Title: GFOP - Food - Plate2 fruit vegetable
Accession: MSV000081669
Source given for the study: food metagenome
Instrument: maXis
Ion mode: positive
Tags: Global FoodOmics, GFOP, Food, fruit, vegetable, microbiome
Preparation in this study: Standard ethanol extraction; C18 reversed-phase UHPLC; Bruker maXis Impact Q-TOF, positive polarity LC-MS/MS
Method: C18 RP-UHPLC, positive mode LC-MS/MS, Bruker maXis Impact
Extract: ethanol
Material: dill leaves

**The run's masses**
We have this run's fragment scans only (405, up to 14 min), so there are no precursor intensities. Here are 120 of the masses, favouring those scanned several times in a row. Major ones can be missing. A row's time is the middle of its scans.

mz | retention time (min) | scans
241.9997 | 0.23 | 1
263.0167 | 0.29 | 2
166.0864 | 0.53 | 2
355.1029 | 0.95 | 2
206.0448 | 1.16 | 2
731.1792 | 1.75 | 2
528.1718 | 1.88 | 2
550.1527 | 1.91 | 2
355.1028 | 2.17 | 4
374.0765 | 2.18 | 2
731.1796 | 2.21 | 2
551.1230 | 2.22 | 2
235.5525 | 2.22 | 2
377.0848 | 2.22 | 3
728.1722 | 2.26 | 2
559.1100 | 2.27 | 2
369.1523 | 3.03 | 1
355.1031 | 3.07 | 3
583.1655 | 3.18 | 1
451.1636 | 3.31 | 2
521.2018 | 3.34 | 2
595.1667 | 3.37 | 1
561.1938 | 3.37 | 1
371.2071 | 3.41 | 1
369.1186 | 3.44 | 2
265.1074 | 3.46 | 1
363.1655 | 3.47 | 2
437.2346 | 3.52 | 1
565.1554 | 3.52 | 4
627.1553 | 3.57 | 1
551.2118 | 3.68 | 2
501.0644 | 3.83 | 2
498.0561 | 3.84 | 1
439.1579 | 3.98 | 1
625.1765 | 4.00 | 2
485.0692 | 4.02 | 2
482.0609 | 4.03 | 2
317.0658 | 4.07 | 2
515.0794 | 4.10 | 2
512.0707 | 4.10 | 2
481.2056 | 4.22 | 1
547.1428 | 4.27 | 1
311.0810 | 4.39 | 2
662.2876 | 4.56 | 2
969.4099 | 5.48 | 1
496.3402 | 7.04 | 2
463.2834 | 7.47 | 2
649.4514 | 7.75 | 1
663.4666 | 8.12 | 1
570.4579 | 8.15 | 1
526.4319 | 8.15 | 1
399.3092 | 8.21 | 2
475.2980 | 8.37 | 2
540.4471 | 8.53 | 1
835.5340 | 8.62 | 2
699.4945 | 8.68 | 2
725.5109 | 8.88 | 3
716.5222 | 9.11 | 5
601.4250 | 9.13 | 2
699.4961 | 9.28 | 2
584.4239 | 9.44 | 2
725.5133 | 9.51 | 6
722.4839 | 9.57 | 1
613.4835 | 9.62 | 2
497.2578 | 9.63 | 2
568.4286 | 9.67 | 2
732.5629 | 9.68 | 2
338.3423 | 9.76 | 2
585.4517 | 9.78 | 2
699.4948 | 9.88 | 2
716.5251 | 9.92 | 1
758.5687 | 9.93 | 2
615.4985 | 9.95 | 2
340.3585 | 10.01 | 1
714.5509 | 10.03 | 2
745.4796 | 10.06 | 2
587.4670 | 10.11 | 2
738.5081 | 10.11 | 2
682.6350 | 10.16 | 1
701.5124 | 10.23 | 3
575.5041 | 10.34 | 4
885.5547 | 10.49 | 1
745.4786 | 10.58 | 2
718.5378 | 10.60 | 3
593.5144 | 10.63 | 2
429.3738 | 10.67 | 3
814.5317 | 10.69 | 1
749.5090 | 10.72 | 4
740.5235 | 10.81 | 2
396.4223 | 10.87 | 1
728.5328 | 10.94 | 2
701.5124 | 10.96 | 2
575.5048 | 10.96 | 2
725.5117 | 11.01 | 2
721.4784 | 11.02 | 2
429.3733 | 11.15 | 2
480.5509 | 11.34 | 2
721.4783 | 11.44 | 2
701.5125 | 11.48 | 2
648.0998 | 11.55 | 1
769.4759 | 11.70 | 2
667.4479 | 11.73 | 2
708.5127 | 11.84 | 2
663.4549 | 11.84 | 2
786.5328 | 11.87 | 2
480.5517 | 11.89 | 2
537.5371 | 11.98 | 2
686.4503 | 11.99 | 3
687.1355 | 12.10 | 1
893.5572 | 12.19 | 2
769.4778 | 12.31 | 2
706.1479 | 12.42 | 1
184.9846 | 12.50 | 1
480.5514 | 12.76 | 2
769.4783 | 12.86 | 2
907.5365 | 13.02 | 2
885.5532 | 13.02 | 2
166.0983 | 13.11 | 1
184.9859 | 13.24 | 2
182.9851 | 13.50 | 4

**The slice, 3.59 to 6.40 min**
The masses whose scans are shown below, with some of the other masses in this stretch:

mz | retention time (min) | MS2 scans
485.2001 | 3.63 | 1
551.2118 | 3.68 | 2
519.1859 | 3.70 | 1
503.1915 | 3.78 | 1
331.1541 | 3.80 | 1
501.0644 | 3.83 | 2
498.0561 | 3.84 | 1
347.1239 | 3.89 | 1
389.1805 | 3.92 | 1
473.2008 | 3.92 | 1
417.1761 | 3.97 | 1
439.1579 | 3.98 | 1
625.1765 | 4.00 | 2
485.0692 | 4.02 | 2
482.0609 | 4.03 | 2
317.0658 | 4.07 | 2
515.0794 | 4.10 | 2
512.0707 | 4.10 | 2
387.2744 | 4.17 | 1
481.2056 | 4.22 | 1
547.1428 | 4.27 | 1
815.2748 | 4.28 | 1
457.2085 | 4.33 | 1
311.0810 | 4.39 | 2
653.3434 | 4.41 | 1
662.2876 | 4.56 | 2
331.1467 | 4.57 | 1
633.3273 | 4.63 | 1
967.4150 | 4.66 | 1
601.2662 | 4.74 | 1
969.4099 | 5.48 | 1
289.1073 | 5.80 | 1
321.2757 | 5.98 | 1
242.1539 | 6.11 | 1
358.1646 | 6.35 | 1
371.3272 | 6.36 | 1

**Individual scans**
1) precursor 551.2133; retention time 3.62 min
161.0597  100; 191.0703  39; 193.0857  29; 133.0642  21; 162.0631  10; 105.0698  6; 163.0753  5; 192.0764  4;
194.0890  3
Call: Level 3: related to the [M+H-H2O]+ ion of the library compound, COc1ccc(C(OC2OC(CO)C(O)C(O)C2O)C(CO)Oc2ccc(C=CCO)cc2OC)cc1O, with +CH2O (+30.0106 Da). Ion formula C27H35O12+.
Peaks: 193.0857 C11H13O3+ | 191.0703 C11H11O3+ | 163.0753 C10H11O2+ | 161.0597 C10H9O2+ | 133.0642 C9H9O+ | 105.0698 C8H9+

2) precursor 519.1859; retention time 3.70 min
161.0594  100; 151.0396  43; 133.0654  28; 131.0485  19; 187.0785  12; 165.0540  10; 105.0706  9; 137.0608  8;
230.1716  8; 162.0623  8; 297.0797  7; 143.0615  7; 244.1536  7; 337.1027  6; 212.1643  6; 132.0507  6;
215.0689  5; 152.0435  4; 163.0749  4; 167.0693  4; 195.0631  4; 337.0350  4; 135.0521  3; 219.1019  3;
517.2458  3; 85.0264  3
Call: Composition C26H31O11+; not identified further. Confidence 0.98.
Peaks: 165.0540 C9H9O3+ | 163.0749 C10H11O2+ | 161.0594 C10H9O2+ | 151.0396 C8H7O3+ | 133.0654 C9H9O+ | 131.0485 C9H7O+ | 105.0706 C8H9+

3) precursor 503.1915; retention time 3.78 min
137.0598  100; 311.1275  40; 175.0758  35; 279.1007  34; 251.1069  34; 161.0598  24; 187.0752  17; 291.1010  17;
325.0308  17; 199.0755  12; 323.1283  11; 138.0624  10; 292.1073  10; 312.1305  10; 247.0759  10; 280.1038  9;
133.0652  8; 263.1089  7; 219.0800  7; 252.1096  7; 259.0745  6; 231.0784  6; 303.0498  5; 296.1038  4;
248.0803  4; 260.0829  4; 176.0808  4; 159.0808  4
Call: [M+H-H2O]+ of Dehydrodiconiferyl alcohol 4-O-beta-D-glucopyranoside (C26H32O11); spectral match. COc1cc(C2Oc3c(OC)cc(C=CCO)cc3C2CO)ccc1OC1OC(CO)C(O)C(O)C1O Stereochemistry is not determined.
Peaks: 323.1283 C20H19O4+ loss of C6H12O6 | 311.1275 C19H19O4+ loss of C7H12O6 | 291.1010 C19H15O3+ | 279.1007 C18H15O3+ | 259.0745 C18H11O2+ | 251.1069 C17H15O2+ | 247.0759 C17H11O2+ | 219.0800 C16H11O+ | 199.0755 C13H11O2+ | 187.0752 C12H11O2+ | 175.0758 C11H11O2+ | 161.0598 C10H9O2+ | 159.0808 C11H11O+ | 137.0598 C8H9O2+ | 133.0652 C9H9O+

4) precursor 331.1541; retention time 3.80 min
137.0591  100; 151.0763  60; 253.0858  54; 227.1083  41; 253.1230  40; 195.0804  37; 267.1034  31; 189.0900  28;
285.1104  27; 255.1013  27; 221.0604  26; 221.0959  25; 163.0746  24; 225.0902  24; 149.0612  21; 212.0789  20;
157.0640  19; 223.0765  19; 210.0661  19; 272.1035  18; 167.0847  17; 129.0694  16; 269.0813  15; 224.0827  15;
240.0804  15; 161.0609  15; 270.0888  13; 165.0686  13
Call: C19H23O5+; most likely C19H22O5 as [M+H]+. No structure assigned. Confidence 0.98.
Peaks: 272.1035 C16H16O4+• | 270.0888 C16H14O4+• | 269.0813 C16H13O4+ | 255.1013 C16H15O3+ loss of C3H8O2 | 253.1230 C17H17O2+ loss of C2H6O3 | 253.0858 C16H13O3+ | 225.0902 C15H13O2+ loss of C4H10O3 | 224.0827 C15H12O2+• | 221.0959 C16H13O+ | 195.0804 C14H11O+ loss of C5H12O4 | 167.0847 C13H11+ loss of C6H12O5 | 163.0746 C10H11O2+ loss of C9H12O3 | 157.0640 C11H9O+ loss of C8H14O4 | 151.0763 C9H11O2+ loss of C10H12O3 | 137.0591 C8H9O2+ loss of C11H14O3 | 129.0694 C10H9+

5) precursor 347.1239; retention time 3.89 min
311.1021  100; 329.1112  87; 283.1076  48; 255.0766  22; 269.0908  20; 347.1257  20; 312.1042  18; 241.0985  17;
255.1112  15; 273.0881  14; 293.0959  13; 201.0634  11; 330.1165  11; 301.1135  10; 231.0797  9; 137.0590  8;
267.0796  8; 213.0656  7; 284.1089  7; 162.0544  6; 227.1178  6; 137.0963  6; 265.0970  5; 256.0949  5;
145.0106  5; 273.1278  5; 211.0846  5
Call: C17H19N2O6+; most likely C17H18N2O6 as [M+H]+. No structure assigned. Confidence 0.87.
Peaks: 347.1257 precursor | 311.1021 C17H15N2O4+ loss of 2 H2O | 283.1076 C16H15N2O3+ loss of CH2O2 + H2O | 273.0881 C14H13N2O4+ loss of C3H6O2 | 265.0970 C16H13N2O2+ | 255.0766 C14H11N2O3+ loss of C3H8O3 | 227.1178 C14H15N2O+ loss of C3H4O5 | 213.0656 C12H9N2O2+ loss of C5H10O4 | 201.0634 C8H11NO5+• | 162.0544 C9H8NO2+ loss of C8H11NO4 | 137.0963 C9H13O+ | 137.0590 C8H9O2+
Possible structures for C17H18N2O6 [M+H]+ (probability): O=Cc1cc(CCC(=O)O)c(Cc2[nH]c(C=O)cc2CCC(=O)O)[nH]1 20% | other 80%

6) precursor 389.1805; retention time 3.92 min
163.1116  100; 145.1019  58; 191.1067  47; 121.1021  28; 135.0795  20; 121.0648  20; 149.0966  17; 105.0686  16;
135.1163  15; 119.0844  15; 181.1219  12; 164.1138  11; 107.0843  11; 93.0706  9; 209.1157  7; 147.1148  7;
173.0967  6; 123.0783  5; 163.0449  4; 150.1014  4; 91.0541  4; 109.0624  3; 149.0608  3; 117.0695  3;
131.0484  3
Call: C18H29O9+; most likely C18H28O9 as [M+H]+. No structure assigned. Confidence 0.90.
Peaks: 191.1067 C12H15O2+ loss of C6H14O7 | 181.1219 C11H17O2+ | 173.0967 C12H13O+ | 163.1116 C11H15O+ | 149.0966 C10H13O+ | 145.1019 C11H13+ | 135.1163 C10H15+ | 135.0795 C9H11O+ | 121.1021 C9H13+ | 121.0648 C8H9O+ | 93.0706 C7H9+

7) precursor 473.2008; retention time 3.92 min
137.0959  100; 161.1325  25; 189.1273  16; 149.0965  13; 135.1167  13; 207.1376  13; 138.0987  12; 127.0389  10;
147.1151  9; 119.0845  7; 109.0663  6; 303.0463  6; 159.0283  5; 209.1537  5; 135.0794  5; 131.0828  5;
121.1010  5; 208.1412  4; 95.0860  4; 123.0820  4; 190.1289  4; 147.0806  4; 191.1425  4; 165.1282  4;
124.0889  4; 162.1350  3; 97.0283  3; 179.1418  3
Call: C22H33O11+; most likely C22H32O11 as [M+H]+. No structure assigned. Confidence 0.87.
Peaks: 209.1537 C13H21O2+ | 207.1376 C13H19O2+ | 189.1273 C13H17O+ | 161.1325 C12H17+ | 159.0283 C6H7O5+ | 149.0965 C10H13O+ | 137.0959 C9H13O+ | 135.1167 C10H15+ | 127.0389 C6H7O3+ | 121.1010 C9H13+ | 95.0860 C7H11+
Possible structures for C22H32O11 [M+H]+ (probability): CC1=CC(=O)CC(C)(C)C1C=CC(CO)OC1OC(COC(=O)CC(=O)O)C(O)C(O)C1O (in silico) 12% | other 88%

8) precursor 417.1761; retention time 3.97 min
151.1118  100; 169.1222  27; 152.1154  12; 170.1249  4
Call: C19H29O10+; most likely C19H28O10 as [M+H]+. No structure assigned. Confidence 0.80.
Peaks: 169.1222 C10H17O2+ | 151.1118 C10H15O+

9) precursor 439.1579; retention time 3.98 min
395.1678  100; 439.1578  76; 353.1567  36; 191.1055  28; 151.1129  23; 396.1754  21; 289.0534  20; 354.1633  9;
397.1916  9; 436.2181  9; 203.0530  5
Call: Appears at about the same time as scan 8, and the two masses fit one molecule, C19H28O10, as [M+H]+ there and [M+Na]+ here. So this ion is probably C19H28NaO10+.
Peaks: 439.1578 precursor | 395.1678 C18H28NaO8+ loss of CO2 | 353.1567 C16H26NaO7+ loss of C3H2O3 | 289.0534 C9H14NaO9+ loss of C10H14O | 203.0530 C6H12NaO6+

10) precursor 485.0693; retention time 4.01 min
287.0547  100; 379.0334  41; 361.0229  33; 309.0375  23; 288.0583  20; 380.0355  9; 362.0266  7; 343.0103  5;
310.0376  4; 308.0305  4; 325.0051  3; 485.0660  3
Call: C21H18NaO12+; most likely C21H18O12 as [M+Na]+. No structure assigned. Confidence 0.99.
Peaks: 485.0660 precursor | 309.0375 C15H10NaO6+ loss of C6H8O6 | 287.0547 C15H11O6+ loss of C6H7NaO6
Possible structures for C21H18O12 [M+Na]+ (probability): Scutellarein-7-glucuronide, O=C(O)C1OC(Oc2cc3oc(-c4ccc(O)cc4)cc(=O)c3c(O)c2O)C(O)C(O)C1O 26% | Luteolin 7-glucuronide, O=C(O)C1OC(Oc2cc(O)c3c(=O)cc(-c4ccc(O)c(O)c4)oc3c2)C(O)C(O)C1O 6% | Kaempferol 3-glucuronide, O=C(O)C1OC(Oc2c(-c3ccc(O)cc3)oc3cc(O)cc(O)c3c2=O)C(O)C(O)C1O 6% | other 62%

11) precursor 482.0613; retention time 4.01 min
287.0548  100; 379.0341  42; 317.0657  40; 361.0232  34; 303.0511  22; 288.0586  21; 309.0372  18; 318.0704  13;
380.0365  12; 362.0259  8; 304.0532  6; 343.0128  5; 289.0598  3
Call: Likely metal adduct ion. Confidence 0.57.

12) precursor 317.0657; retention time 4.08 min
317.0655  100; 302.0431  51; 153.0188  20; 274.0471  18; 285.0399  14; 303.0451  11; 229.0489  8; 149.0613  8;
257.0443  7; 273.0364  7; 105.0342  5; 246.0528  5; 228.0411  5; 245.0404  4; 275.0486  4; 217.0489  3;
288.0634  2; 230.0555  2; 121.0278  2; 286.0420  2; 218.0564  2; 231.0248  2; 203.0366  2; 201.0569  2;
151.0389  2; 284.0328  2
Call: Composition C16H13O7+; not identified further. Confidence 1.00.
Peaks: 317.0655 precursor | 302.0431 C15H10O7+• | 285.0399 C15H9O6+ loss of CH4O | 274.0471 C14H10O6+• | 257.0443 C14H9O5+ loss of C2H4O2 | 229.0489 C13H9O4+ loss of C3H4O3 | 217.0489 C12H9O4+ loss of C4H4O3 | 153.0188 C7H5O4+ loss of C9H8O3 | 121.0278 C7H5O2+ loss of C9H8O5 | 105.0342 C7H5O+

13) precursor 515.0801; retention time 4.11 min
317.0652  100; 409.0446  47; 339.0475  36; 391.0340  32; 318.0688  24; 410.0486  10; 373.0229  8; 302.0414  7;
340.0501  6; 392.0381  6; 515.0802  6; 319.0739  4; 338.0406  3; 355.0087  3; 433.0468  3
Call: C22H20NaO13+; most likely C22H20O13 as [M+Na]+. No structure assigned. Confidence 0.94.
Peaks: 515.0802 precursor | 339.0475 C16H12NaO7+ loss of C6H8O6 | 317.0652 C16H13O7+ loss of C6H7NaO6

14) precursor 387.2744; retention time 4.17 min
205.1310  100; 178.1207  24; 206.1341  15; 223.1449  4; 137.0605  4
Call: Composition C20H36N4NaO2+; not identified further. Confidence 0.98.
Peaks: 205.1310 C10H18N2NaO+ loss of C10H18N2O | 178.1207 C9H17NNaO+

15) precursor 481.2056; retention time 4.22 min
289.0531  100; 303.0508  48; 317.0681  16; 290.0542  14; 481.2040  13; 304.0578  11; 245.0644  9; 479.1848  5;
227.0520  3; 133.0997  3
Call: C22H34NaO10+; most likely C22H34O10 as [M+Na]+. No structure assigned. This scan alone may not settle the call. Confidence 0.85.
Peaks: 481.2040 precursor | 289.0531 C9H14NaO9+ loss of C13H20O

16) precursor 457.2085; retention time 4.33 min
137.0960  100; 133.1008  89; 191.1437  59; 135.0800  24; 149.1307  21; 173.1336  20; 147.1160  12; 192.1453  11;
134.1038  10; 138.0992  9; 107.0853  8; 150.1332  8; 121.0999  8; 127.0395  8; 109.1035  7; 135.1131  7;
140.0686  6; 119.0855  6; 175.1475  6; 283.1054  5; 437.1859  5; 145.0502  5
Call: C22H33O10+; most likely C22H32O10 as [M+H]+. No structure assigned. Confidence 0.95. Likely class: Fatty Acyls.
Peaks: 191.1437 C13H19O+ | 175.1475 C13H19+ | 147.1160 C11H15+ | 145.0502 C6H9O4+ | 137.0960 C9H13O+ | 135.0800 C9H11O+ | 133.1008 C10H13+ | 127.0395 C6H7O3+ | 119.0855 C9H11+ | 107.0853 C8H11+
Possible structures for C22H32O10 [M+H]+ (probability): CC1=CC(=O)CC(C)(C)C1C=CC(C)OC1OC(COC(=O)CC(=O)O)C(O)C(O)C1O (in silico) 21% | other 79%

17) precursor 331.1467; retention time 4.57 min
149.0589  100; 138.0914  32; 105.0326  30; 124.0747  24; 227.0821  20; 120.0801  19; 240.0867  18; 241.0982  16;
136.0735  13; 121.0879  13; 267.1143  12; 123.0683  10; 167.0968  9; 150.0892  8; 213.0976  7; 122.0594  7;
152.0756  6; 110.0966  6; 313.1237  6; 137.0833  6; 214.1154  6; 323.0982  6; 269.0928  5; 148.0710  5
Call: By mass alone: 138.0914 C8H12NO+, 110.0966 C7H12N+.

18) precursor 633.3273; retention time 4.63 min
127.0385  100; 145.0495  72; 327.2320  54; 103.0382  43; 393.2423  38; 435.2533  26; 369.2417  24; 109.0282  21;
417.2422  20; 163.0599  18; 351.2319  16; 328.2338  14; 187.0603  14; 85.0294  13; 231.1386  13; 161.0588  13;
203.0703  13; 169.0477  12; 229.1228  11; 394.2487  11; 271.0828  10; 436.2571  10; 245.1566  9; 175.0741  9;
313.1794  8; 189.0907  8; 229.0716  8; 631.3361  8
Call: C34H49O11+; most likely C34H48O11 as [M+H]+. No structure assigned. Confidence 0.88.
Peaks: 435.2533 C28H35O4+ loss of C6H14O7 | 394.2487 C26H34O3+• | 393.2423 C26H33O3+ | 369.2417 C24H33O3+ | 351.2319 C24H31O2+ | 327.2320 C22H31O2+ | 313.1794 C20H25O3+ | 231.1386 C15H19O2+ | 229.1228 C15H17O2+ | 229.0716 C10H13O6+ | 203.0703 C12H11O3+ | 189.0907 C12H13O2+ | 187.0603 C8H11O5+ | 163.0599 C6H11O5+ | 161.0588 C10H9O2+ | 145.0495 C6H9O4+ | 127.0385 C6H7O3+ | 109.0282 C6H5O2+ | 103.0382 C4H7O3+

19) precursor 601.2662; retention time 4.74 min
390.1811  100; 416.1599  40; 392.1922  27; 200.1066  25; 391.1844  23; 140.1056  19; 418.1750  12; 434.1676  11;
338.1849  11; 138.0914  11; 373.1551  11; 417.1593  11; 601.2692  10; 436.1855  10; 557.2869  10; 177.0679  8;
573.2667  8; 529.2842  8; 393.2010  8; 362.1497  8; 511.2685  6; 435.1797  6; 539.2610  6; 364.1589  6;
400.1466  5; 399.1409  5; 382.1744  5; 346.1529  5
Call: By mass alone: 138.0914 C8H12NO+.

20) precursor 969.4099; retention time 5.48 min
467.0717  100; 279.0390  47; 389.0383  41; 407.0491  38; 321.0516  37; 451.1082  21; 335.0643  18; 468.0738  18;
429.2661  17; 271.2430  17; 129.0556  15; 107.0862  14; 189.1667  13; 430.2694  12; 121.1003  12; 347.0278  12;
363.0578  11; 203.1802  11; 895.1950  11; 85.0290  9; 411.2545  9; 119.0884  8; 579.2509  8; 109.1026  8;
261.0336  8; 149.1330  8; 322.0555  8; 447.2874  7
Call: By mass alone: 149.1330 C11H17+, 85.0290 C4H5O2+.

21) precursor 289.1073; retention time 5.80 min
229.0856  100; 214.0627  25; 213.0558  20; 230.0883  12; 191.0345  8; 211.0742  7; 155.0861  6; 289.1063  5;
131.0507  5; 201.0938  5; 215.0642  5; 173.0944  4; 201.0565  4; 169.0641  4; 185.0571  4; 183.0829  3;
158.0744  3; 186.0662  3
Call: Ion formula probably C16H17O5+. The call may need more than this one scan. Confidence 0.61.
Peaks: 289.1063 precursor | 229.0856 C14H13O3+ loss of C2H4O2 | 214.0627 C13H10O3+• | 191.0345 C10H7O4+ loss of C6H10O | 155.0861 C12H11+ loss of C4H6O5

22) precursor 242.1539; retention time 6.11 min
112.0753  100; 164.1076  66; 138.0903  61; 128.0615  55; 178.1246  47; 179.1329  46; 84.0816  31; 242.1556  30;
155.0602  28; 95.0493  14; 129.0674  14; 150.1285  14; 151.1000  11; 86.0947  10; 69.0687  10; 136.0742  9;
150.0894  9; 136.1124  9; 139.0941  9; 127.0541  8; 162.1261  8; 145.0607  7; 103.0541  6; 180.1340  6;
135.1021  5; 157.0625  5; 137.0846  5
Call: Neutral losses: C6H6 to 164.1076. By mass alone: 164.1076 C10H14NO+, 136.1124 C9H14N+, 135.1021 C6H15O3+, 127.0541 C10H7+, 103.0541 C8H7+, 95.0493 C6H7O+.

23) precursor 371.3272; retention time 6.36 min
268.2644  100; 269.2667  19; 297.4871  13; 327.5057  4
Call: Composition C21H43N2O3+; not identified further. Confidence 0.99.
Peaks: 268.2644 C17H34NO+ loss of C4H9NO2

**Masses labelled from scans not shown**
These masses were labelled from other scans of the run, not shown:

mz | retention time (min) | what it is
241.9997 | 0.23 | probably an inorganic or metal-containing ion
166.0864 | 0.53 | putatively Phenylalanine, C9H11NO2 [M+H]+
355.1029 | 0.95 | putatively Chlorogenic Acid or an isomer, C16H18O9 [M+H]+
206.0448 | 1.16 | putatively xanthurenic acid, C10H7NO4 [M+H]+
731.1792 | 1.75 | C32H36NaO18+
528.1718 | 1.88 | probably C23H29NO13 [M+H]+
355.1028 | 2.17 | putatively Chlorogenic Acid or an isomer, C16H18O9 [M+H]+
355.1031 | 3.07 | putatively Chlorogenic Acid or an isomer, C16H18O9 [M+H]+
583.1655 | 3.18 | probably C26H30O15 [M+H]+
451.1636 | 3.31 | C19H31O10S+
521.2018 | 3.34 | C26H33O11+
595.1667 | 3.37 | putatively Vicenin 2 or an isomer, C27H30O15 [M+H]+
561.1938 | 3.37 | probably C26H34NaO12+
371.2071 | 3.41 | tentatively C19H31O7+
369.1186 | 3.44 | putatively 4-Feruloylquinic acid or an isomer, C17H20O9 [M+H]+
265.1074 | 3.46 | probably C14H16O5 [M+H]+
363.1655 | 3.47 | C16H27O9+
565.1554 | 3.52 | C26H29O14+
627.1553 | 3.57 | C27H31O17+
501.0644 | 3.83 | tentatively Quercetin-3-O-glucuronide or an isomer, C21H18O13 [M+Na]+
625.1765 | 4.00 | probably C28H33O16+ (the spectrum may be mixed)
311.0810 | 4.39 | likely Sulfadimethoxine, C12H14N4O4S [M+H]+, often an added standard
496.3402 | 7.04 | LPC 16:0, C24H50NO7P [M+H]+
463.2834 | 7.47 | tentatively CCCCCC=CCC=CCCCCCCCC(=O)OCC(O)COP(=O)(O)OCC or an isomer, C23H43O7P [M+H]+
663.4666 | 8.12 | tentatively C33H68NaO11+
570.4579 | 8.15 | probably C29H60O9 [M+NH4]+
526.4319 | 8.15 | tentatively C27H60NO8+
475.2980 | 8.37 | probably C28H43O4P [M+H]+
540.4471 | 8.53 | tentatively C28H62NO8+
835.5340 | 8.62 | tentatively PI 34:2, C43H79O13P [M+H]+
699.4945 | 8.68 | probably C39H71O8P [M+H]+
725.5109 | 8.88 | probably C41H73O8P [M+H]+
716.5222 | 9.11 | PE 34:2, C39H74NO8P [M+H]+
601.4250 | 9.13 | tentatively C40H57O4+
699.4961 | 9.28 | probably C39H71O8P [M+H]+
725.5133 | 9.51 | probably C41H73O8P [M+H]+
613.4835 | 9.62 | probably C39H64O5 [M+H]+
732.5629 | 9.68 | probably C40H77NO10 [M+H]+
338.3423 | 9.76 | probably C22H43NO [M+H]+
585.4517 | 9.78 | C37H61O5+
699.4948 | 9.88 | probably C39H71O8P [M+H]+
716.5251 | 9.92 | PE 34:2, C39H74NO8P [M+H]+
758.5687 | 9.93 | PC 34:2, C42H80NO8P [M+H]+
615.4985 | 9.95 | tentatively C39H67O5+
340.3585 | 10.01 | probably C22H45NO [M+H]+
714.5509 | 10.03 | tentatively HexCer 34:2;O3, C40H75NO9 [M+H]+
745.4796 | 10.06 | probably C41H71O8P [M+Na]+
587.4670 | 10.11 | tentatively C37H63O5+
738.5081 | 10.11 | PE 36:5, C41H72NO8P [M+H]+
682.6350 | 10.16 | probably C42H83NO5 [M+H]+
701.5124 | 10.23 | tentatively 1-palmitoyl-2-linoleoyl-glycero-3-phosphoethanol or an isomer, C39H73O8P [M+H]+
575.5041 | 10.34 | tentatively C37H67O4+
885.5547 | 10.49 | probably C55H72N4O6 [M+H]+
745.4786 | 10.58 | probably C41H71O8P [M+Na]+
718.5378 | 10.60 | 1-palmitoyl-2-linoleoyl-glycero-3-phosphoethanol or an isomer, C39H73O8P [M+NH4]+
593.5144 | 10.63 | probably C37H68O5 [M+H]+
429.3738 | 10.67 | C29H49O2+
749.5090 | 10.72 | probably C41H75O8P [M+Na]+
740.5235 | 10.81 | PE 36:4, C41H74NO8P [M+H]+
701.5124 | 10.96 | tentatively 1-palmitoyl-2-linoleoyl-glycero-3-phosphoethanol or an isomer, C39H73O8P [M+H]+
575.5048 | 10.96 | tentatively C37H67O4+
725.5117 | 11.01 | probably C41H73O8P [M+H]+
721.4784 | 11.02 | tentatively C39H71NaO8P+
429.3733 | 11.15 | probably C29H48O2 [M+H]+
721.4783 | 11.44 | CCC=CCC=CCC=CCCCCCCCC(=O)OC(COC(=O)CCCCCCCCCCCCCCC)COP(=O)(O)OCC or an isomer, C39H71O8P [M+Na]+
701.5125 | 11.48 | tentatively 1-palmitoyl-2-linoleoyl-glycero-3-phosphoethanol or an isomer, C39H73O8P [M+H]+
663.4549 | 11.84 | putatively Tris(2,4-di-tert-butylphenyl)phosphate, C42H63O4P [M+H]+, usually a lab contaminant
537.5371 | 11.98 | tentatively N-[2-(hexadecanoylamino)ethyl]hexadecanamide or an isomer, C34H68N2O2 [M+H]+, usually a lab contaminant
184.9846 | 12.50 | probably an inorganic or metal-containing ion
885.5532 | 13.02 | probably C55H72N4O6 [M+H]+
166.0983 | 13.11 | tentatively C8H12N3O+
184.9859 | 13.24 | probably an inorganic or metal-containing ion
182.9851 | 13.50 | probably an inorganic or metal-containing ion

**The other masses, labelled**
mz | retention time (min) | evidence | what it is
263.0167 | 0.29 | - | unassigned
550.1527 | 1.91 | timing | probably [M+Na]+ of the molecule that gives 528.1718 (C23H29NO13)
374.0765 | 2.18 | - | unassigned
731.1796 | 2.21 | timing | probably [2M+Na]+ of the molecule that gives 355.1028 (putatively Chlorogenic Acid or an isomer)
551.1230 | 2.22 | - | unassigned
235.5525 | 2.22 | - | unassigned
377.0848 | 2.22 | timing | probably [M+Na]+ of the molecule that gives 355.1028 (putatively Chlorogenic Acid or an isomer)
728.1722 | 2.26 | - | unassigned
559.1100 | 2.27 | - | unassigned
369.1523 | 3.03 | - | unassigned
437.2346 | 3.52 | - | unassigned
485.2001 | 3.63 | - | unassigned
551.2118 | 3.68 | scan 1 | C27H35O12+
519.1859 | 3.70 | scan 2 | C26H31O11+
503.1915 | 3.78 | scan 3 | putatively Dehydrodiconiferyl alcohol 4-O-beta-D-glucopyranoside or an isomer, C26H32O11 [M+H-H2O]+
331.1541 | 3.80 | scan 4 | probably C19H22O5 [M+H]+
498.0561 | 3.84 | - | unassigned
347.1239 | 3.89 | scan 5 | probably C17H18N2O6 [M+H]+
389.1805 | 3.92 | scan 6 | probably C18H28O9 [M+H]+
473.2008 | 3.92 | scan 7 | probably C22H32O11 [M+H]+
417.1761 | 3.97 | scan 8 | probably C19H28O10 [M+H]+
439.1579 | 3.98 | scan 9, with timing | probably [M+Na]+ of the molecule that gives 417.1761 (C19H28O10)
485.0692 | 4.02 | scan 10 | probably C21H18O12 [M+Na]+
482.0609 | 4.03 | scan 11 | probably a metal adduct ion
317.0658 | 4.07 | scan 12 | C16H13O7+
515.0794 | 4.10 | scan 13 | probably C22H20O13 [M+Na]+
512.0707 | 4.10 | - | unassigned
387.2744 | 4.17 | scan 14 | C20H36N4NaO2+
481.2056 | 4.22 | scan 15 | probably C22H34O10 [M+Na]+
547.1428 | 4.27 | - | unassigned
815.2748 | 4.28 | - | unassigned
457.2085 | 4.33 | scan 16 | probably C22H32O10 [M+H]+
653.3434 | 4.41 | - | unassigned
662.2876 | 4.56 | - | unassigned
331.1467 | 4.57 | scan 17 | unassigned
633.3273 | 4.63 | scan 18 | probably C34H48O11 [M+H]+
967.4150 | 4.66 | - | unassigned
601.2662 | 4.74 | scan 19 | unassigned
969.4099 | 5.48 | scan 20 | unassigned
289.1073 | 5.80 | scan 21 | tentatively C16H17O5+
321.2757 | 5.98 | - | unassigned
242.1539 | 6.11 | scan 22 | unassigned
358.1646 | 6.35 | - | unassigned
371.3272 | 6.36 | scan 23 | C21H43N2O3+
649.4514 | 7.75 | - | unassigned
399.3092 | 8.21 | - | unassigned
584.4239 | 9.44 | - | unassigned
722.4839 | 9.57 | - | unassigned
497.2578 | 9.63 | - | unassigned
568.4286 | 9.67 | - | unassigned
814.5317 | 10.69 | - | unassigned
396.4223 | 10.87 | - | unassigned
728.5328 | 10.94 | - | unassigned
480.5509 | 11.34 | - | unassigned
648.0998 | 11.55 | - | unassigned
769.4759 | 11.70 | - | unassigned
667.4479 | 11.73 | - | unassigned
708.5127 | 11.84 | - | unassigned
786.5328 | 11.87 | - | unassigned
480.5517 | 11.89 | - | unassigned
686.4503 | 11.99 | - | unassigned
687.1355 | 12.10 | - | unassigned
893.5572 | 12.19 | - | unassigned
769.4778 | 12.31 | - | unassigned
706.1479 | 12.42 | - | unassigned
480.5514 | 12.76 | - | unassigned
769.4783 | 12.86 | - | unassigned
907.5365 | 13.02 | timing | probably [M+Na]+ of the molecule that gives 885.5532 (C55H72N4O6)

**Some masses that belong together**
- At 1.88 min, 2 masses probably come from one molecule, C23H29NO13: 528.1718 [M+H]+ and 550.1527 [M+Na]+.
- At 2.17 min, 3 masses probably come from one molecule, putatively Chlorogenic Acid or an isomer (C16H18O9): 355.1028 [M+H]+, 377.0848 [M+Na]+ and 731.1796 [2M+Na]+.
- At 3.97 min, 2 masses probably come from one molecule, C19H28O10: 417.1761 [M+H]+ and 439.1579 [M+Na]+.
- At 13.02 min, 2 masses probably come from one molecule, C55H72N4O6: 885.5532 [M+H]+ and 907.5365 [M+Na]+.